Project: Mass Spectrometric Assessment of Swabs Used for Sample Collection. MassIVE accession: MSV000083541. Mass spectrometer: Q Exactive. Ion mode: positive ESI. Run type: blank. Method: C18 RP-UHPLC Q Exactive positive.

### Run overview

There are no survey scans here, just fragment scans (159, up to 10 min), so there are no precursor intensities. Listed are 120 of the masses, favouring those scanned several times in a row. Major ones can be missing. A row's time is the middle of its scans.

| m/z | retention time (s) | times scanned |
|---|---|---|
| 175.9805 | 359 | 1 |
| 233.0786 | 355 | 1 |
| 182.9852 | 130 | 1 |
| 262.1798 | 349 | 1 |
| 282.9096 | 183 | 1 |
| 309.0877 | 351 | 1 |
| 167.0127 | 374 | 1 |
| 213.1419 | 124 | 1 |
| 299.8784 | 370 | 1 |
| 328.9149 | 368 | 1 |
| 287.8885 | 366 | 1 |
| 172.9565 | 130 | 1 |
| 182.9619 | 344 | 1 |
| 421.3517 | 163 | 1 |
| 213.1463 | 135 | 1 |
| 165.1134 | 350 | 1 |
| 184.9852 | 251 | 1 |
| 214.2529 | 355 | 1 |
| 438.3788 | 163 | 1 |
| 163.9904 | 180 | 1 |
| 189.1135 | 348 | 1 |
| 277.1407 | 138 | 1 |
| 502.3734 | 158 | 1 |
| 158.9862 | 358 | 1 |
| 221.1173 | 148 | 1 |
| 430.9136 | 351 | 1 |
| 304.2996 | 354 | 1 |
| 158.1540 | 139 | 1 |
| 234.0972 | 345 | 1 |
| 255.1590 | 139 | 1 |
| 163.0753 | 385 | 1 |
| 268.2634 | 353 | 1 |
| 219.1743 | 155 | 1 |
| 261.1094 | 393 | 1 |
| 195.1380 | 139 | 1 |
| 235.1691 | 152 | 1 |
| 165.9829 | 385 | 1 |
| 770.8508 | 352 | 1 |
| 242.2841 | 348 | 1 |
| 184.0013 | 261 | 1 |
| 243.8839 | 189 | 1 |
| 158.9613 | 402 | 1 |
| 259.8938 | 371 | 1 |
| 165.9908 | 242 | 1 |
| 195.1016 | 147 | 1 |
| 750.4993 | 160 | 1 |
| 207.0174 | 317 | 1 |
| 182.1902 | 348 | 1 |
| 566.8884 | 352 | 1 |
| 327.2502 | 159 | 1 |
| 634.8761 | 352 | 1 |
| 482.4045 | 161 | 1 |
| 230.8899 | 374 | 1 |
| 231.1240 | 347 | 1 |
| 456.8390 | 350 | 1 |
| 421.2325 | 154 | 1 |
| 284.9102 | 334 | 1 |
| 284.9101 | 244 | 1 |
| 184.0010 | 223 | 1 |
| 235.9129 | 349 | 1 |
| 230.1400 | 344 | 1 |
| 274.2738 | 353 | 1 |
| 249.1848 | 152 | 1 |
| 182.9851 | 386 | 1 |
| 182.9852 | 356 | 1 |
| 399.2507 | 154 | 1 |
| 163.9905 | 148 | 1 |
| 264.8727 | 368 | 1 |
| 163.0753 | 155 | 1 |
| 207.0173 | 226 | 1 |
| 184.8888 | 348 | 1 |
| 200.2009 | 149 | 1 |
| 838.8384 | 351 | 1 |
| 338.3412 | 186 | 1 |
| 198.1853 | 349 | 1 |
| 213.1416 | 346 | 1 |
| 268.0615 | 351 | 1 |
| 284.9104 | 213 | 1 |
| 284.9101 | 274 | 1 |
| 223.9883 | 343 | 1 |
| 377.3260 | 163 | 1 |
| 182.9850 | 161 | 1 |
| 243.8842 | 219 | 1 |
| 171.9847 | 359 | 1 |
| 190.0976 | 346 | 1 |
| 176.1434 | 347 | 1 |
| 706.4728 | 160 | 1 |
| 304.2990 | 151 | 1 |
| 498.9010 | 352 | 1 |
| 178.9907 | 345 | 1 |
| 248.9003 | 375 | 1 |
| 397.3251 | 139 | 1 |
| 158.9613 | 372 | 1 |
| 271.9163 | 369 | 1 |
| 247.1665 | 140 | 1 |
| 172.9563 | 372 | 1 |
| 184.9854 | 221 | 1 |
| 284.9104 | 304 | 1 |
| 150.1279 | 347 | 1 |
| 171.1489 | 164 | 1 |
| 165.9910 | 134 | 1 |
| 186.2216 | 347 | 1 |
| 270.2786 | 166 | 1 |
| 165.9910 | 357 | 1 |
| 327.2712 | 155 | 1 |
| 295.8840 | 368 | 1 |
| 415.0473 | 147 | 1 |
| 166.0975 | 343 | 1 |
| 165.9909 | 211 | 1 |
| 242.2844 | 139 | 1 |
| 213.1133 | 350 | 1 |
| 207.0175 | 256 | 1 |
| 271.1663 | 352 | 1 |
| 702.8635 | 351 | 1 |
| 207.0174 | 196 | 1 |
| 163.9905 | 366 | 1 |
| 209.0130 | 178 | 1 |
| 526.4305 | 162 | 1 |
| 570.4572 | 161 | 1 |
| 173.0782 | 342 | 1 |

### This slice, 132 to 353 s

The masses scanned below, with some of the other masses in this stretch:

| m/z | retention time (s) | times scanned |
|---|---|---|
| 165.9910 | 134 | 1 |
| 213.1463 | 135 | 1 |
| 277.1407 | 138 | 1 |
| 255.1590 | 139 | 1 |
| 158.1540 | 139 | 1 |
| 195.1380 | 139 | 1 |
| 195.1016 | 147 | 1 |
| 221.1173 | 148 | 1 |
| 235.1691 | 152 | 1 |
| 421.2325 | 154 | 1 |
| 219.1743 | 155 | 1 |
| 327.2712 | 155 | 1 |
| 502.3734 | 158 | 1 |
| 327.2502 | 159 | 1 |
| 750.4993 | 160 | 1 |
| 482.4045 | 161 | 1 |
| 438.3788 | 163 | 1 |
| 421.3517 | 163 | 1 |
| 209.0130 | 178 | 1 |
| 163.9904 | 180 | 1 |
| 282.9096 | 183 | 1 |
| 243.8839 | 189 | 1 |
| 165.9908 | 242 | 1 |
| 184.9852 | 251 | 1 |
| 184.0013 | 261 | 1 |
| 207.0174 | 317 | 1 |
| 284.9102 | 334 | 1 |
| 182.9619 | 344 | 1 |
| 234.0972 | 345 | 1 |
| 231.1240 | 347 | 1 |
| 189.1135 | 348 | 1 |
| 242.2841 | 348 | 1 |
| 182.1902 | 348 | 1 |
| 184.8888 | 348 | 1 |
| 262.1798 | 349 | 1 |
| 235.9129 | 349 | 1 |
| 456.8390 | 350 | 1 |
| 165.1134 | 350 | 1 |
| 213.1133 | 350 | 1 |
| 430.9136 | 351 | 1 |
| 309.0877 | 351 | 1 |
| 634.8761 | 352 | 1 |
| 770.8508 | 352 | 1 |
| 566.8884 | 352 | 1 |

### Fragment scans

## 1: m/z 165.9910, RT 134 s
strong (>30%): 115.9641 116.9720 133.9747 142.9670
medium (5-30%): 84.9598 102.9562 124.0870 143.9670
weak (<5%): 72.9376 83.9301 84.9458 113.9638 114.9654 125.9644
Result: Likely inorganic or metal-containing ion.

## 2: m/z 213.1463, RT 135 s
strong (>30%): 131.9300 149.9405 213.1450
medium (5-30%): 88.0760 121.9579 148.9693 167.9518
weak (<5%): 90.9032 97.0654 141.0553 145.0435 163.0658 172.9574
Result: Likely inorganic or metal-containing ion.

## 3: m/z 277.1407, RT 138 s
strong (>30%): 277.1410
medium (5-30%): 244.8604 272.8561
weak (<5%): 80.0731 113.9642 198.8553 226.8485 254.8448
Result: Ion formula C14H22NaO4+; adduct and structure open. This ion alone may not settle the call.

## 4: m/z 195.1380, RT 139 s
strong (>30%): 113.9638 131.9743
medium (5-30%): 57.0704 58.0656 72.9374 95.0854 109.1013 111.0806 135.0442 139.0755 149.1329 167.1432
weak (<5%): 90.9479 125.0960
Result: Ion formula probably C12H19O2+. Much of the strong signal is not assigned to this ion.

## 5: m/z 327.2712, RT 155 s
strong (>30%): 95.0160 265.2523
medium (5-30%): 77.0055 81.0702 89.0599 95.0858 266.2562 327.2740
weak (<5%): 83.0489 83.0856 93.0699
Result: No confident match or formula.

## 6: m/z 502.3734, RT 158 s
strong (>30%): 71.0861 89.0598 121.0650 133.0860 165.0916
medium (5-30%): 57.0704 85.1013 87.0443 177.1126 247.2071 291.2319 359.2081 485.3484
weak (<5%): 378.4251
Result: Ion C27H52NO7+, likely [M+NH4]+ of C27H48O7; structure open. Class: Benzene and substituted derivatives.
Assigned peaks: 485.3484 = C27H49O7+; 359.2081 = C18H31O7+; 247.2071 = C17H27O+; 165.0916 = C10H13O2+; 121.0650 = C8H9O+; 87.0443 = C4H7O2+; 85.1013 = C6H13+; 71.0861 = C5H11+; 57.0704 = C4H9+
Candidates for C27H48O7 [M+NH4]+, with the chance of each: CCCCCCC(C)(C)c1ccc(OCCOCCOCCOCCOCCOCCO)cc1 21%; CCCCCCCCCc1ccc(OCCOCCOCCOCCOCCOCCO)cc1 14%; not listed 65%

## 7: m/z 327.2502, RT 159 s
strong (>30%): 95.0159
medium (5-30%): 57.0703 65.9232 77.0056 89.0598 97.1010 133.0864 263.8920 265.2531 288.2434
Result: Unknown.

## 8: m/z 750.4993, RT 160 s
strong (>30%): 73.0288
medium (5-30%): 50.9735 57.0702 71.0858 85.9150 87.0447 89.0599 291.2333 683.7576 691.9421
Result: Ion C38H72NO13+, likely [M+NH4]+ of C38H68O13; structure open. Class: Phenol ethers.
Assigned peaks: 291.2333 = C19H31O2+; 89.0599 = C4H9O2+; 87.0447 = C4H7O2+; 73.0288 = C3H5O2+; 71.0858 = C5H11+; 57.0702 = C4H9+
Candidates for C38H68O13 [M+NH4]+, with the chance of each: CCCCCCCCCc1ccc(OCCOCCOCCOCCOCCOCCOCCOCCOCCOCCOCCC(=O)O)cc1 13%; CCCCCCCCCc1ccc(OCCOCCOCCOCCOCCOCCOCCOCCOCCOCCOCC(=O)OC)cc1 10%; CCCCCCCCCc1ccc(OCCOCCOCCOCCOCCOCCOCCOCCOCCOCCOCCOC=O)cc1 (in silico) 10%; not listed 67%

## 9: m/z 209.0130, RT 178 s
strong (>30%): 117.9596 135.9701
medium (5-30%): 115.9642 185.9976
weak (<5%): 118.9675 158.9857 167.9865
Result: Likely inorganic or metal-containing ion.

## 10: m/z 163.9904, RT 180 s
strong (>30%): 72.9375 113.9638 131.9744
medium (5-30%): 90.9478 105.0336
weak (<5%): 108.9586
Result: Likely inorganic or metal-containing ion.

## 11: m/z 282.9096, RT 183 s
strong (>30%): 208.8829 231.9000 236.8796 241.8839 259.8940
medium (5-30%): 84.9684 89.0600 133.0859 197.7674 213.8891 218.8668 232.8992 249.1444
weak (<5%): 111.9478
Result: Likely inorganic or metal-containing ion.

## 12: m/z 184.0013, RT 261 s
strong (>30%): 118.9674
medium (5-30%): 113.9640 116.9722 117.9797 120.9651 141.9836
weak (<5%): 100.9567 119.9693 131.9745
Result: Likely inorganic or metal-containing ion.

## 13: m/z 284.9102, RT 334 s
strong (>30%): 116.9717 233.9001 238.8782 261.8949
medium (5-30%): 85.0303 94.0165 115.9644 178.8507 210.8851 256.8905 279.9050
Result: Likely inorganic or metal-containing ion.

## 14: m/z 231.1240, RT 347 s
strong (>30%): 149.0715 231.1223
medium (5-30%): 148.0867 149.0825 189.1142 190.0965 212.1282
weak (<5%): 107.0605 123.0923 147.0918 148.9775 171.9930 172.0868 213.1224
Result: Mass differences fit C2H2O to 189.1142.

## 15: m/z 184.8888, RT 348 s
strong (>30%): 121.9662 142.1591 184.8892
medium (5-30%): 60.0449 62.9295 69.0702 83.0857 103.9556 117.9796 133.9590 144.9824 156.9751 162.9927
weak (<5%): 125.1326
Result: No annotation.

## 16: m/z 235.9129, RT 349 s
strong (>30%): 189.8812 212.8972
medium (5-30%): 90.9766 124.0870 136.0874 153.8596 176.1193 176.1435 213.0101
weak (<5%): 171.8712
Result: Likely inorganic or metal-containing ion.

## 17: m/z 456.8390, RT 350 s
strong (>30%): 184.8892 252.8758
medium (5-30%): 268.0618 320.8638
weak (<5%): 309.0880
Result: Likely inorganic or metal-containing ion.

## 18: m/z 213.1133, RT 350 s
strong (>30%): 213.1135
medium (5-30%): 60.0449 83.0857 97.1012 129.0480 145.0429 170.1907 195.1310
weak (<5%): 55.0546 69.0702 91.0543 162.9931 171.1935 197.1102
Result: Ion formula C12H13N4+; adduct and structure open. This ion alone may not settle the call.

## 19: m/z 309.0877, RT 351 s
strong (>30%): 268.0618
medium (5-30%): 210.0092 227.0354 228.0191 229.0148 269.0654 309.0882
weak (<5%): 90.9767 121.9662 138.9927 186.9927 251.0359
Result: Candidate ion formulas, none certain: C12H18N2NaO4S+ 0.09.

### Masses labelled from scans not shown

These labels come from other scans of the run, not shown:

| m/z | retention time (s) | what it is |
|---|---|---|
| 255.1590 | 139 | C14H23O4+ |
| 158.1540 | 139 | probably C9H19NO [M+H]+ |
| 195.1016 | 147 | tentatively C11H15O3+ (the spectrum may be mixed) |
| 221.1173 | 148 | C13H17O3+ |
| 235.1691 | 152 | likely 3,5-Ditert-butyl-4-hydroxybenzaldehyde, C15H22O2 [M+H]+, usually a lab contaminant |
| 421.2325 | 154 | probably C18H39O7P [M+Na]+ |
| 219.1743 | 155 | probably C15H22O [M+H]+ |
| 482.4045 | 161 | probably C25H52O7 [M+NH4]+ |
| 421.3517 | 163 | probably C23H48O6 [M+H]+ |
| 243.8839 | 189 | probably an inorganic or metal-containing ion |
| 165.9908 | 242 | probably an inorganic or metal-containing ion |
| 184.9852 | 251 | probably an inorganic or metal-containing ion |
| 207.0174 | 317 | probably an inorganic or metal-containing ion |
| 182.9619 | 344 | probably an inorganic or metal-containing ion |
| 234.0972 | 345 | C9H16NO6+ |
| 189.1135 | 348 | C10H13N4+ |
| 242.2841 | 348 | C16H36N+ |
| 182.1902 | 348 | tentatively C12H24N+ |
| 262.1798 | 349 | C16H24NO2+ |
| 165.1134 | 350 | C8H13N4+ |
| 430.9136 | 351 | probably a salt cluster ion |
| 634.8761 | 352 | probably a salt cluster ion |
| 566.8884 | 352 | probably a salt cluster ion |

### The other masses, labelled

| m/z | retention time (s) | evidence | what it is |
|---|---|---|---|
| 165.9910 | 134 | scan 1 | probably an inorganic or metal-containing ion |
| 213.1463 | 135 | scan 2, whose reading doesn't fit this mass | unknown |
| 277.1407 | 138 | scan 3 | probably C14H22NaO4+ |
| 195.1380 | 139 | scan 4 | tentatively C12H19O2+ (the spectrum may be mixed) |
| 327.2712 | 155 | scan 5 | unknown |
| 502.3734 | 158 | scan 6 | probably C27H48O7 [M+NH4]+ |
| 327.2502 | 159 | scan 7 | unknown |
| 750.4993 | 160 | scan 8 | probably C38H68O13 [M+NH4]+ |
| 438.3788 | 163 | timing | probably [M+NH4]+ of the molecule that gives 421.3517 (C23H48O6) |
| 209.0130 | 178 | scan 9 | probably an inorganic or metal-containing ion |
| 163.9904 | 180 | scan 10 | probably an inorganic or metal-containing ion |
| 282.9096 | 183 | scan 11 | probably an inorganic or metal-containing ion |
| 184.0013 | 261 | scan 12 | probably an inorganic or metal-containing ion |
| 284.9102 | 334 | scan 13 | probably an inorganic or metal-containing ion |
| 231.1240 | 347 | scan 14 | unknown |
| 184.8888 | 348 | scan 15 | unknown |
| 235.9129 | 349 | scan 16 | probably an inorganic or metal-containing ion |
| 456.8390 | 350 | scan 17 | probably an inorganic or metal-containing ion |
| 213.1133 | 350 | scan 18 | probably C12H13N4+ |
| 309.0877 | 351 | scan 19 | unknown |
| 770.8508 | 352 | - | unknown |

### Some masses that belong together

- At 163 s, 2 masses probably come from one molecule, C23H48O6: 421.3517 [M+H]+ and 438.3788 [M+NH4]+.